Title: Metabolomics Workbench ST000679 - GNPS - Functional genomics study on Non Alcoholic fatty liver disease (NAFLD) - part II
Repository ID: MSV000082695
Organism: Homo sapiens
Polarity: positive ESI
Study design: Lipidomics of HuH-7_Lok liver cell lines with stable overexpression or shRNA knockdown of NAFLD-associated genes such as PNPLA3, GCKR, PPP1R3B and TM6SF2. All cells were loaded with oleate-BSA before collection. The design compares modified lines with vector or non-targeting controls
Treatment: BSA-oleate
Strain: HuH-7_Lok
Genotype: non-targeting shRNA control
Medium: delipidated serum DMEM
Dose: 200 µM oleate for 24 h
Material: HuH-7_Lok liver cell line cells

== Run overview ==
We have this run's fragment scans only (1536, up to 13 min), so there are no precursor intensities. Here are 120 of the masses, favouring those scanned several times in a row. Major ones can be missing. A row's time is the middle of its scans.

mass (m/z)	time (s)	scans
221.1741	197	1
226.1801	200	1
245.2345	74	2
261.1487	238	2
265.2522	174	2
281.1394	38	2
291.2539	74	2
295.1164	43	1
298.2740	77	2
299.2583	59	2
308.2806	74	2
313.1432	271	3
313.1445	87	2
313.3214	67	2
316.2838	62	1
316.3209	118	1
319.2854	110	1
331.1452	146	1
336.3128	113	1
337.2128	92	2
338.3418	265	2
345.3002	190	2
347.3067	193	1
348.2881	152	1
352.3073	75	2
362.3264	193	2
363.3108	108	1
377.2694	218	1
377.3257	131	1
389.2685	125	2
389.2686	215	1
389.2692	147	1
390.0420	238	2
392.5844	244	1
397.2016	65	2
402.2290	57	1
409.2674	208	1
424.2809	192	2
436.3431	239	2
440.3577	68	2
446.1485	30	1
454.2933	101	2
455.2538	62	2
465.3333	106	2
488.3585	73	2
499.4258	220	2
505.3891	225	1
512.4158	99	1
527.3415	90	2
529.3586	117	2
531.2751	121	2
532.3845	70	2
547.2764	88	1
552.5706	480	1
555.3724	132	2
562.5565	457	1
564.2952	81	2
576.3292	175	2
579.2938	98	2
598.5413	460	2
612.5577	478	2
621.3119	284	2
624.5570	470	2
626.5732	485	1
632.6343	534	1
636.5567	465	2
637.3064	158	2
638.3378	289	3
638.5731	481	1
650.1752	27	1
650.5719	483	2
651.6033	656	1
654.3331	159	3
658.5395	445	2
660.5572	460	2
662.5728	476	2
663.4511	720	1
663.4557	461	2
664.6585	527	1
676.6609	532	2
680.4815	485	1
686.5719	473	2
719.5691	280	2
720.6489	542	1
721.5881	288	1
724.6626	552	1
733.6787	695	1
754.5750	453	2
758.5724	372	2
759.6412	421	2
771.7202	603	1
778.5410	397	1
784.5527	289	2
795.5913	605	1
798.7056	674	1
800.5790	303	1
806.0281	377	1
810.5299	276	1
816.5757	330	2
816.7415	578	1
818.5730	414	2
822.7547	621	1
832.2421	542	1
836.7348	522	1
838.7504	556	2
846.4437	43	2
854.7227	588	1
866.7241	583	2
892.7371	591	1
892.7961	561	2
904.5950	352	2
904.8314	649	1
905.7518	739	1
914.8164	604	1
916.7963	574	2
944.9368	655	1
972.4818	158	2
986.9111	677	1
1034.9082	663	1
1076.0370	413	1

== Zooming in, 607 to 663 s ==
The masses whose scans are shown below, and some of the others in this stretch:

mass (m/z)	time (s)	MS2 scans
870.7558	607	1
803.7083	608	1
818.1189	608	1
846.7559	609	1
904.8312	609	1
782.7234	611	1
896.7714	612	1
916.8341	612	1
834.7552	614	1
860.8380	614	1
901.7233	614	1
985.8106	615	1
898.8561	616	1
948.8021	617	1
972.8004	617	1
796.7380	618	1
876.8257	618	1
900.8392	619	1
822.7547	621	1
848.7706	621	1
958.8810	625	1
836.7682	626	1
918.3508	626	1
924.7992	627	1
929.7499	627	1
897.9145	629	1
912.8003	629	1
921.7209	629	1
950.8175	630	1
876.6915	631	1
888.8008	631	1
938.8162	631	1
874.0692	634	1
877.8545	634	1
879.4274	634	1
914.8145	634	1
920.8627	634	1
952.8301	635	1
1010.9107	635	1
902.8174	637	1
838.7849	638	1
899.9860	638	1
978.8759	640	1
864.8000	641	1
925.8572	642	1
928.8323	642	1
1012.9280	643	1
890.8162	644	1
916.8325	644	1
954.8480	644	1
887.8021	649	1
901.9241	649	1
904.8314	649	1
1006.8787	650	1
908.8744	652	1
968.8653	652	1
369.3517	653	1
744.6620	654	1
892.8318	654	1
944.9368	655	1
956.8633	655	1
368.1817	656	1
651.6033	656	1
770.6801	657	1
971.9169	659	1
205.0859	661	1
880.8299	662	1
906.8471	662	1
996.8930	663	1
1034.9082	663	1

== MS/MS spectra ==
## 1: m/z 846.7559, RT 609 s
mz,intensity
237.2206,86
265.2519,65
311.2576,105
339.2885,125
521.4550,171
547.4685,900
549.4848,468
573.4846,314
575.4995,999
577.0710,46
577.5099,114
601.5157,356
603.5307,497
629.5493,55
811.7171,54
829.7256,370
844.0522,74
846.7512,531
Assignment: Lipid: TG 50:3 (C53H96O6, [M+NH4]+). Only the total of carbons and double bonds is known.
Peaks:
- 846.7512: precursor
- 829.7256: C53H97O6+ (NH3 lost)
- 811.7171: C53H95O5+ (H2O + NH3 lost)
- 629.5493: C41H73O4+
- 601.5157: C39H69O4+
- 577.5099: C36H67NO4+•
- 573.4846: C37H65O4+
- 549.4848: C35H65O4+
- 521.4550: C33H61O4+
- 339.2885: C21H39O3+
- 311.2576: C19H35O3+
- 265.2519: C18H33O+
- 237.2206: C16H29O+

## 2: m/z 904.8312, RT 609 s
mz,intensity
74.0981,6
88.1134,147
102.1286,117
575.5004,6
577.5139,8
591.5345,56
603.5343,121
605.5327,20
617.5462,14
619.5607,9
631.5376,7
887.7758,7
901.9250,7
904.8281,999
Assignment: Ion formula probably C57H110NO6+. A better scan would help confirm this. Confidence 0.84.
Peaks:
- 904.8281: precursor
- 603.5343: C39H71O4+
- 591.5345: C38H71O4+

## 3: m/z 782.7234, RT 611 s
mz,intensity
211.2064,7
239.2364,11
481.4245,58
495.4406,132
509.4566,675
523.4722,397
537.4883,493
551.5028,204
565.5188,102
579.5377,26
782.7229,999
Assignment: Level 3: TG 45:0 | C48H92O6 | [M+NH4]+. Sum composition; the individual chains are not resolved.
Peaks:
- 782.7229: precursor
- 565.5188: C36H69O4+
- 551.5028: C35H67O4+
- 537.4883: C34H65O4+
- 523.4722: C33H63O4+
- 509.4566: C32H61O4+
- 495.4406: C31H59O4+
- 481.4245: C30H57O4+

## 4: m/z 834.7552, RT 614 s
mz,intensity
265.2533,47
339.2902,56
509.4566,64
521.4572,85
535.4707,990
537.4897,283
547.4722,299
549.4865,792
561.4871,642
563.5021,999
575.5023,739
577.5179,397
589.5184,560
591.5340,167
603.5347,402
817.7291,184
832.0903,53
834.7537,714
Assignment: triacylglycerol; TG 49:2; C52H96O6; [M+NH4]+. Only the total of carbons and double bonds is known.
Peaks:
- 834.7537: precursor
- 817.7291: C52H97O6+ (NH3 lost)
- 603.5347: C39H71O4+
- 591.5340: C38H71O4+
- 589.5184: C38H69O4+
- 577.5179: C37H69O4+
- 575.5023: C37H67O4+
- 563.5021: C36H67O4+
- 561.4871: C36H65O4+
- 549.4865: C35H65O4+
- 547.4722: C35H63O4+
- 537.4897: C34H65O4+
- 535.4707: C34H63O4+
- 521.4572: C33H61O4+
- 509.4566: C32H61O4+
- 339.2902: C21H39O3+
- 265.2533: C18H33O+

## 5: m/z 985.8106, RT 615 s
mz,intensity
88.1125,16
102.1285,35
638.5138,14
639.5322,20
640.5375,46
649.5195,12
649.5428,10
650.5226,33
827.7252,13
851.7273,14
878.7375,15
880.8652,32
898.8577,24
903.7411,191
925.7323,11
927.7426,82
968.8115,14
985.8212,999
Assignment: Small ions: 102.1285 C6H16N+, 88.1125 C5H14N+.

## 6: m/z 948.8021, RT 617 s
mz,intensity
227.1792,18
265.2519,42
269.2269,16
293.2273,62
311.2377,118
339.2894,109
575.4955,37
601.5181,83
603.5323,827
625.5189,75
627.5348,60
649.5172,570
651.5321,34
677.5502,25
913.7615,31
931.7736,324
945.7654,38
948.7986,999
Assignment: Lipid: TG 58:8 (C61H102O6, [M+NH4]+).
Peaks:
- 948.7986: precursor
- 931.7736: C61H103O6+ (NH3 lost)
- 651.5321: C43H71O4+
- 649.5172: C43H69O4+
- 627.5348: C41H71O4+
- 625.5189: C41H69O4+
- 603.5323: C39H71O4+
- 601.5181: C39H69O4+
- 339.2894: C21H39O3+
- 311.2377: C22H31O+
- 293.2273: C22H29+
- 265.2519: C18H33O+

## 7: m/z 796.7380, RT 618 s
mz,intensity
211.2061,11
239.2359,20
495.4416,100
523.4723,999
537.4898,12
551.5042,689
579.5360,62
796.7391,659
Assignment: [M+NH4]+ of TG 46:0, C49H94O6 (rule-based lipid annotation). Sum composition; the individual chains are not resolved.
Peaks:
- 796.7391: precursor
- 579.5360: C37H71O4+
- 551.5042: C35H67O4+
- 523.4723: C33H63O4+
- 495.4416: C31H59O4+

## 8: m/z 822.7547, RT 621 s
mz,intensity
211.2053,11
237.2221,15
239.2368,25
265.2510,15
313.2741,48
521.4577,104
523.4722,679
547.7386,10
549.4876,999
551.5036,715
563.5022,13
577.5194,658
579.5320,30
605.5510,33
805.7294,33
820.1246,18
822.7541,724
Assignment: triacylglycerol; TG 48:1; C51H96O6; [M+NH4]+.
Peaks:
- 822.7541: precursor
- 577.5194: C37H69O4+
- 551.5036: C35H67O4+
- 549.4876: C35H65O4+
- 523.4722: C33H63O4+
- 521.4577: C33H61O4+
- 313.2741: C19H37O3+

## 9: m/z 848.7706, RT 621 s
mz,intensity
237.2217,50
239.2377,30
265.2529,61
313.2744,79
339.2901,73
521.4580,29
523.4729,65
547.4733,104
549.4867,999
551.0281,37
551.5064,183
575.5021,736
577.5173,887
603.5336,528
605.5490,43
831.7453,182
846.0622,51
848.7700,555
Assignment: [M+NH4]+ of TG 50:2, C53H98O6 (rule-based lipid annotation).
Peaks:
- 848.7700: precursor
- 831.7453: C53H99O6+ (NH3 lost)
- 605.5490: C39H73O4+
- 603.5336: C39H71O4+
- 577.5173: C37H69O4+
- 575.5021: C37H67O4+
- 551.5064: C35H67O4+
- 549.4867: C35H65O4+
- 547.4733: C35H63O4+
- 523.4729: C33H63O4+
- 339.2901: C21H39O3+
- 313.2744: C19H37O3+
- 265.2529: C18H33O+
- 237.2217: C16H29O+

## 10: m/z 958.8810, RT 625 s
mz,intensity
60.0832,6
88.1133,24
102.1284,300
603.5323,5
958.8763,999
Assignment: Ion formula probably C61H116NO6+. Confidence 0.59.

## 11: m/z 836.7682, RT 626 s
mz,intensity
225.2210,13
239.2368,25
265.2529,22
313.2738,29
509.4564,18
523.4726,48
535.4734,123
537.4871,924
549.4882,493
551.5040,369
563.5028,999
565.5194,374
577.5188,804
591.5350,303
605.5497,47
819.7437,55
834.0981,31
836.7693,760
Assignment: Level 3: TG 49:1 | C52H98O6 | [M+NH4]+.
Peaks:
- 836.7693: precursor
- 819.7437: C52H99O6+ (NH3 lost)
- 605.5497: C39H73O4+
- 591.5350: C38H71O4+
- 577.5188: C37H69O4+
- 565.5194: C36H69O4+
- 563.5028: C36H67O4+
- 551.5040: C35H67O4+
- 549.4882: C35H65O4+
- 537.4871: C34H65O4+
- 535.4734: C34H63O4+
- 523.4726: C33H63O4+

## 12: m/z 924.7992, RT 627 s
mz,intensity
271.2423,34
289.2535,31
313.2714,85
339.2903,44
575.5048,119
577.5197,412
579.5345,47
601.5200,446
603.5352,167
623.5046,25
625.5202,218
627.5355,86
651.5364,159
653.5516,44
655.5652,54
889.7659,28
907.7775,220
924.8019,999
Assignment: Level 3: TG 56:6 | C59H102O6 | [M+NH4]+.
Peaks:
- 924.8019: precursor
- 907.7775: C59H103O6+ (NH3 lost)
- 889.7659: C59H101O5+ (H2O + NH3 lost)
- 655.5652: C43H75O4+
- 653.5516: C43H73O4+
- 651.5364: C43H71O4+
- 627.5355: C41H71O4+
- 625.5202: C41H69O4+
- 623.5046: C41H67O4+
- 603.5352: C39H71O4+
- 601.5200: C39H69O4+
- 579.5345: C37H71O4+
- 577.5197: C37H69O4+
- 575.5048: C37H67O4+
- 339.2903: C21H39O3+
- 289.2535: C20H33O+
- 271.2423: C20H31+

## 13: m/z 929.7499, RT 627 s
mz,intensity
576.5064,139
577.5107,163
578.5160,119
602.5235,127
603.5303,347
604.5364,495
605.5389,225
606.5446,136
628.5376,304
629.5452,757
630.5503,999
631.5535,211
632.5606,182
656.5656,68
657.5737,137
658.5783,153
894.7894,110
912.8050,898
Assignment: Elutes with scan 12, and the two masses fit one molecule, C59H102O6, as [M+NH4]+ there and [M+Na]+ here. That would make the ion C59H102NaO6+.

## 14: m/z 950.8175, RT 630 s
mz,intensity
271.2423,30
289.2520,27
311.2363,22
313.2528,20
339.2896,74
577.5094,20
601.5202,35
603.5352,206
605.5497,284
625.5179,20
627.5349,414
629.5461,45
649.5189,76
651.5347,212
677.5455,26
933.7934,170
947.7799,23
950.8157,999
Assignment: [M+NH4]+ of TG 58:7, C61H104O6 (rule-based lipid annotation).
Peaks:
- 950.8157: precursor
- 933.7934: C61H105O6+ (NH3 lost)
- 651.5347: C43H71O4+
- 649.5189: C43H69O4+
- 627.5349: C41H71O4+
- 625.5179: C41H69O4+
- 605.5497: C39H73O4+
- 603.5352: C39H71O4+
- 601.5202: C39H69O4+
- 339.2896: C21H39O3+
- 313.2528: C22H33O+
- 311.2363: C22H31O+
- 289.2520: C20H33O+
- 271.2423: C20H31+

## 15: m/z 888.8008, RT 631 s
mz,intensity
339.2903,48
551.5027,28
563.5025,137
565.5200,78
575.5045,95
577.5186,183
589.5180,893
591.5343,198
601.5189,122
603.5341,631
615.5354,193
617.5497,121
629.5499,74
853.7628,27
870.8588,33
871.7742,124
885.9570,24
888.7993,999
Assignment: triacylglycerol; TG 53:3; C56H102O6; [M+NH4]+.
Peaks:
- 888.7993: precursor
- 871.7742: C56H103O6+ (NH3 lost)
- 629.5499: C41H73O4+
- 617.5497: C40H73O4+
- 615.5354: C40H71O4+
- 603.5341: C39H71O4+
- 601.5189: C39H69O4+
- 591.5343: C38H71O4+
- 589.5180: C38H69O4+
- 577.5186: C37H69O4+
- 575.5045: C37H67O4+
- 565.5200: C36H69O4+
- 563.5025: C36H67O4+
- 339.2903: C21H39O3+

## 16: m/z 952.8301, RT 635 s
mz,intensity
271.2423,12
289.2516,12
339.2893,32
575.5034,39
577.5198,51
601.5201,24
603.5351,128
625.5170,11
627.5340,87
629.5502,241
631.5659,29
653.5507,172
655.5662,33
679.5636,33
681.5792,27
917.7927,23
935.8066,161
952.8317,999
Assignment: Level 3: TG 58:6 | C61H106O6 | [M+NH4]+.
Peaks:
- 952.8317: precursor
- 935.8066: C61H107O6+ (NH3 lost)
- 917.7927: C61H105O5+ (H2O + NH3 lost)
- 681.5792: C45H77O4+
- 679.5636: C45H75O4+
- 655.5662: C43H75O4+
- 653.5507: C43H73O4+
- 631.5659: C41H75O4+
- 629.5502: C41H73O4+
- 627.5340: C41H71O4+
- 625.5170: C41H69O4+
- 603.5351: C39H71O4+
- 601.5201: C39H69O4+
- 577.5198: C37H69O4+
- 575.5034: C37H67O4+
- 339.2893: C21H39O3+
- 289.2516: C20H33O+
- 271.2423: C20H31+

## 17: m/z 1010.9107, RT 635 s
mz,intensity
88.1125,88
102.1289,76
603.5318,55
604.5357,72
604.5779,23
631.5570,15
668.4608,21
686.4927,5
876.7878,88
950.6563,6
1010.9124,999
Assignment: Ion formula probably C65H120NO6+. Confidence 0.80.
Peaks:
- 1010.9124: precursor
- 876.7878: C59H104O4+•
- 631.5570: C40H73NO4+•
- 603.5318: C39H71O4+

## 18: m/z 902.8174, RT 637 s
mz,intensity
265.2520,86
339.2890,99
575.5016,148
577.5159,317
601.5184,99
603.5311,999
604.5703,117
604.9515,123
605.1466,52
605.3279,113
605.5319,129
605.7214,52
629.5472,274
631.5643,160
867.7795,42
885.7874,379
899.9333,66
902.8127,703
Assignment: [M+NH4]+ of TG 54:3, C57H104O6 (rule-based lipid annotation).
Peaks:
- 902.8127: precursor
- 885.7874: C57H105O6+ (NH3 lost)
- 867.7795: C57H103O5+ (H2O + NH3 lost)
- 631.5643: C41H75O4+
- 629.5472: C41H73O4+
- 604.5703: C39H74NO3+
- 603.5311: C39H71O4+
- 601.5184: C39H69O4+
- 577.5159: C37H69O4+
- 575.5016: C37H67O4+
- 339.2890: C21H39O3+
- 265.2520: C18H33O+

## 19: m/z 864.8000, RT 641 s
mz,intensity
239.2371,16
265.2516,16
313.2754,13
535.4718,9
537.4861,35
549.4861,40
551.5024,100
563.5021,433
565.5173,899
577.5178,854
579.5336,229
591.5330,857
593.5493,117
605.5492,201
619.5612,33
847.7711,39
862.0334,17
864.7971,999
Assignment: triacylglycerol; TG 51:1; C54H102O6; [M+NH4]+. Sum composition; the individual chains are not resolved.
Peaks:
- 864.7971: precursor
- 847.7711: C54H103O6+ (NH3 lost)
- 605.5492: C39H73O4+
- 593.5493: C38H73O4+
- 591.5330: C38H71O4+
- 579.5336: C37H71O4+
- 577.5178: C37H69O4+
- 565.5173: C36H69O4+
- 563.5021: C36H67O4+
- 551.5024: C35H67O4+
- 549.4861: C35H65O4+

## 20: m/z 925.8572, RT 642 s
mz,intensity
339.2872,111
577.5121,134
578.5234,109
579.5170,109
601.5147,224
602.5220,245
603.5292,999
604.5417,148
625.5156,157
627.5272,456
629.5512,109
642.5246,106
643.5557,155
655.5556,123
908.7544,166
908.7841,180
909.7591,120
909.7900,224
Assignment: Ion formula probably C61H113O5+.

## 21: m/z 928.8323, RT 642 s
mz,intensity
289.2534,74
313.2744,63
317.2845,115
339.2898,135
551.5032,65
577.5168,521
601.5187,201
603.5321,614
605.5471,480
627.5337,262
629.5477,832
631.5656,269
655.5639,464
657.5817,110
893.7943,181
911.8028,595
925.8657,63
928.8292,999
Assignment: [M+NH4]+ of TG 56:4, C59H106O6 (rule-based lipid annotation).
Peaks:
- 928.8292: precursor
- 911.8028: C59H107O6+ (NH3 lost)
- 893.7943: C59H105O5+ (H2O + NH3 lost)
- 657.5817: C43H77O4+
- 655.5639: C43H75O4+
- 631.5656: C41H75O4+
- 629.5477: C41H73O4+
- 627.5337: C41H71O4+
- 605.5471: C39H73O4+
- 603.5321: C39H71O4+
- 601.5187: C39H69O4+
- 577.5168: C37H69O4+
- 551.5032: C35H67O4+
- 339.2898: C21H39O3+
- 317.2845: C22H37O+
- 313.2744: C19H37O3+
- 289.2534: C20H33O+

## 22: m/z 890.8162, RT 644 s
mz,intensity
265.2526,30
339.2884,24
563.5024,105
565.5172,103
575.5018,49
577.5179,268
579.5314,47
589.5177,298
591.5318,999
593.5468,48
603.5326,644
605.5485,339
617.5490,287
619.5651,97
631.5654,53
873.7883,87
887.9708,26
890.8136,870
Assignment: Level 3: TG 53:2 | C56H104O6 | [M+NH4]+. Sum composition; the individual chains are not resolved.
Peaks:
- 890.8136: precursor
- 873.7883: C56H105O6+ (NH3 lost)
- 631.5654: C41H75O4+
- 619.5651: C40H75O4+
- 617.5490: C40H73O4+
- 605.5485: C39H73O4+
- 603.5326: C39H71O4+
- 593.5468: C38H73O4+
- 591.5318: C38H71O4+
- 589.5177: C38H69O4+
- 579.5314: C37H71O4+
- 577.5179: C37H69O4+
- 575.5018: C37H67O4+
- 565.5172: C36H69O4+
- 563.5024: C36H67O4+

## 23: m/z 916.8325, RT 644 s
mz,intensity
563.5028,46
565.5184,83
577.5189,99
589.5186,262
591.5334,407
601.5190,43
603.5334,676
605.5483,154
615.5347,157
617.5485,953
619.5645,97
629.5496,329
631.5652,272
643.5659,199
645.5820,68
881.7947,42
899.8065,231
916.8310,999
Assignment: triacylglycerol; TG 55:3; C58H106O6; [M+NH4]+. Sum composition; the individual chains are not resolved.
Peaks:
- 916.8310: precursor
- 899.8065: C58H107O6+ (NH3 lost)
- 881.7947: C58H105O5+ (H2O + NH3 lost)
- 645.5820: C42H77O4+
- 643.5659: C42H75O4+
- 631.5652: C41H75O4+
- 629.5496: C41H73O4+
- 619.5645: C40H75O4+
- 617.5485: C40H73O4+
- 615.5347: C40H71O4+
- 605.5483: C39H73O4+
- 603.5334: C39H71O4+
- 601.5190: C39H69O4+
- 591.5334: C38H71O4+
- 589.5186: C38H69O4+
- 577.5189: C37H69O4+
- 565.5184: C36H69O4+
- 563.5028: C36H67O4+

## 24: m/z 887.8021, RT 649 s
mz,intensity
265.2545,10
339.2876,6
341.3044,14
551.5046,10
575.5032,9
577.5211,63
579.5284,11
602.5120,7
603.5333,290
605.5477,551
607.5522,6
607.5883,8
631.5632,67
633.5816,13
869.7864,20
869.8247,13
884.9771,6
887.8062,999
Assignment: Ion C57H107O6+, likely [M+H]+ of C57H106O6; structure open. Confidence 0.82. Likely class: Glycerolipids. A better scan would help confirm this.
Peaks:
- 887.8062: precursor
- 631.5632: C41H75O4+
- 605.5477: C39H73O4+
- 603.5333: C39H71O4+
- 577.5211: C37H69O4+

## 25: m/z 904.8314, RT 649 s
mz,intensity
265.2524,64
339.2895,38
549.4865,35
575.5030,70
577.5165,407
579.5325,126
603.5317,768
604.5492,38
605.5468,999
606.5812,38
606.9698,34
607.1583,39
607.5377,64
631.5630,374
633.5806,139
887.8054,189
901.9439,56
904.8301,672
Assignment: Appears at about the same time as scan 24, and together they fit one molecule, C57H106O6, as [M+H]+ there and [M+NH4]+ here. [M+NH4]+ of TG 54:2, C57H106O6 (rule-based lipid annotation).
Peaks:
- 904.8301: precursor
- 887.8054: C57H107O6+ (NH3 lost)
- 633.5806: C41H77O4+
- 631.5630: C41H75O4+
- 605.5468: C39H73O4+
- 603.5317: C39H71O4+
- 579.5325: C37H71O4+
- 577.5165: C37H69O4+
- 575.5030: C37H67O4+
- 265.2524: C18H33O+

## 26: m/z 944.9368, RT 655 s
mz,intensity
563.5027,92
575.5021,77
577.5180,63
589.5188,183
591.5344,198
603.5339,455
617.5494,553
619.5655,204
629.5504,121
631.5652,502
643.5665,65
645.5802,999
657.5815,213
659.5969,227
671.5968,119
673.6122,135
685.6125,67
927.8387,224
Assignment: Ion formula probably C62H122NO4+. Much of the strong signal is not assigned to this ion.

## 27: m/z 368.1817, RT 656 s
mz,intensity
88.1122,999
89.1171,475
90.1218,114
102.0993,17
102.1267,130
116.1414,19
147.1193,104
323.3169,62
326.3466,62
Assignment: Small ions: 102.1267 C6H16N+, 88.1122 C5H14N+.

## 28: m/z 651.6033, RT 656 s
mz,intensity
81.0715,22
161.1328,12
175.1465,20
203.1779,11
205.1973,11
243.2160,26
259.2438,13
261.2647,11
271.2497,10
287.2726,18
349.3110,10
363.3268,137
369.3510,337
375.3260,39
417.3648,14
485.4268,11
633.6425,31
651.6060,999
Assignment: A weak lead: CE 18:1, C45H78O2, [M+H]+. Confidence 0.59.
Peaks:
- 651.6060: precursor
- 375.3260: C25H43O2+
- 369.3510: C27H45+
- 363.3268: C24H43O2+
- 287.2726: C21H35+

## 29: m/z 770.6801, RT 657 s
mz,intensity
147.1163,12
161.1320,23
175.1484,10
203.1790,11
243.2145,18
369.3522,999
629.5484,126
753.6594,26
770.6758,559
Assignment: A weak lead: CE 26:6, C53H84O2, [M+NH4]+. Confidence 0.63.
Peaks:
- 770.6758: precursor
- 369.3522: C27H45+

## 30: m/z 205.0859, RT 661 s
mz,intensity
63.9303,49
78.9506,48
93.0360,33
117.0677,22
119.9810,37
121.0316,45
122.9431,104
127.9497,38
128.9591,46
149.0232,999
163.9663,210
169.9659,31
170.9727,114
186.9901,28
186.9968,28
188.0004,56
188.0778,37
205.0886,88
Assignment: [M+H-H2O]+ of C12H14O4; probably Monobutyl phthalate, CCCCOC(=O)c1ccccc1C(=O)O or a near isomer. Confidence 0.80. Likely class: Benzene and substituted derivatives.
Candidates for C12H14O4 [M+H-H2O]+, with the chance of each:
- Monobutyl phthalate, CCCCOC(=O)c1ccccc1C(=O)O (0.38)
- something else (0.62)
Peaks:
- 149.0232: C8H5O3+ (C4H8 lost)

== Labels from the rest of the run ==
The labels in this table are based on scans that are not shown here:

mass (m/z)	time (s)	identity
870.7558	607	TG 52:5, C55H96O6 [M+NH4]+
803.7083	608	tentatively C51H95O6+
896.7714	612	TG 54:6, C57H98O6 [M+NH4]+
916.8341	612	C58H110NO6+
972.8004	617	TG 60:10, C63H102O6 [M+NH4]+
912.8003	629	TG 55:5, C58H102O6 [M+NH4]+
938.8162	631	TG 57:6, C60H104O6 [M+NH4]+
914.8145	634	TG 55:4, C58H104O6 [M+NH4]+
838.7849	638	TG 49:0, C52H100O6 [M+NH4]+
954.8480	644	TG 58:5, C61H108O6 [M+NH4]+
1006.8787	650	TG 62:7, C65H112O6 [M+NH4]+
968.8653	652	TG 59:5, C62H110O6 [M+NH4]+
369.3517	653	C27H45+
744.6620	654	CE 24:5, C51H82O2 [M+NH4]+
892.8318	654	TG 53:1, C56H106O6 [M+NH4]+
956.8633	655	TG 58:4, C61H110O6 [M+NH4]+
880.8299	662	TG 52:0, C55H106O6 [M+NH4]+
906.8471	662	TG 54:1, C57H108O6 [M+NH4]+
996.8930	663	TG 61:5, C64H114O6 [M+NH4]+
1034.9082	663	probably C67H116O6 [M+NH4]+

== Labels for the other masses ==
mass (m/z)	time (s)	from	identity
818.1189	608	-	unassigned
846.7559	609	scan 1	TG 50:3, C53H96O6 [M+NH4]+
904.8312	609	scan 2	tentatively C57H110NO6+
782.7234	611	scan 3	TG 45:0, C48H92O6 [M+NH4]+
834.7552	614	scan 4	TG 49:2, C52H96O6 [M+NH4]+
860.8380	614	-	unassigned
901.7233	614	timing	probably [M+Na]+ of the molecule that gives 896.7714 (TG 54:6)
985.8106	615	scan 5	unassigned
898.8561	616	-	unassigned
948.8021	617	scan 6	TG 58:8, C61H102O6 [M+NH4]+
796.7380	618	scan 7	TG 46:0, C49H94O6 [M+NH4]+
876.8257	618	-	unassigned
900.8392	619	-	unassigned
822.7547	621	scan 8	TG 48:1, C51H96O6 [M+NH4]+
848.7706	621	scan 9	TG 50:2, C53H98O6 [M+NH4]+
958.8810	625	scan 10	tentatively C61H116NO6+
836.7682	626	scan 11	TG 49:1, C52H98O6 [M+NH4]+
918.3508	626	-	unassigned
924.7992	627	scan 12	TG 56:6, C59H102O6 [M+NH4]+
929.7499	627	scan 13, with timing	probably [M+Na]+ of the molecule that gives 924.7992 (TG 56:6)
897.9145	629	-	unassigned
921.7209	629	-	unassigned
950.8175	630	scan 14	TG 58:7, C61H104O6 [M+NH4]+
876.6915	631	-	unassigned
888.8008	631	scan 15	TG 53:3, C56H102O6 [M+NH4]+
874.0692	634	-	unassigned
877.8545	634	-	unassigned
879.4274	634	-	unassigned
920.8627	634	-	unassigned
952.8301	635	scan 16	TG 58:6, C61H106O6 [M+NH4]+
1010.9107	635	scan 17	tentatively C65H120NO6+
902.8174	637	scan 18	TG 54:3, C57H104O6 [M+NH4]+
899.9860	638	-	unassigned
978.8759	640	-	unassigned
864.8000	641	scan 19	TG 51:1, C54H102O6 [M+NH4]+
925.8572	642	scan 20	tentatively C61H113O5+
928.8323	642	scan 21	TG 56:4, C59H106O6 [M+NH4]+
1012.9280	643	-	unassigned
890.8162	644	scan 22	TG 53:2, C56H104O6 [M+NH4]+
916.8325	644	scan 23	TG 55:3, C58H106O6 [M+NH4]+
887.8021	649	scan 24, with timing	probably [M+H]+ of the molecule that gives 904.8314 (TG 54:2)
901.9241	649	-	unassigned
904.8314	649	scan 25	TG 54:2, C57H106O6 [M+NH4]+
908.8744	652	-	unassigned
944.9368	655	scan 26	tentatively C62H122NO4+ (the spectrum may be mixed)
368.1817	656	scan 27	unassigned
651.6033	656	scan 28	tentatively CE 18:1, C45H78O2 [M+H]+
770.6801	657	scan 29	tentatively CE 26:6, C53H84O2 [M+NH4]+
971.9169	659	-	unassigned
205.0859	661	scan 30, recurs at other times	likely Monobutyl phthalate or an isomer, C12H14O4 [M+H-H2O]+, usually a lab contaminant (perhaps background, or a peak's tail)

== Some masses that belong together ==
- At 612 s, 2 masses probably come from one molecule, TG 54:6 (C57H98O6): 896.7714 [M+NH4]+ and 901.7233 [M+Na]+.
- At 627 s, 2 masses probably come from one molecule, TG 56:6 (C59H102O6): 924.7992 [M+NH4]+ and 929.7499 [M+Na]+.
- At 649 s, 2 masses probably come from one molecule, TG 54:2 (C57H106O6): 904.8314 [M+NH4]+ and 887.8021 [M+H]+.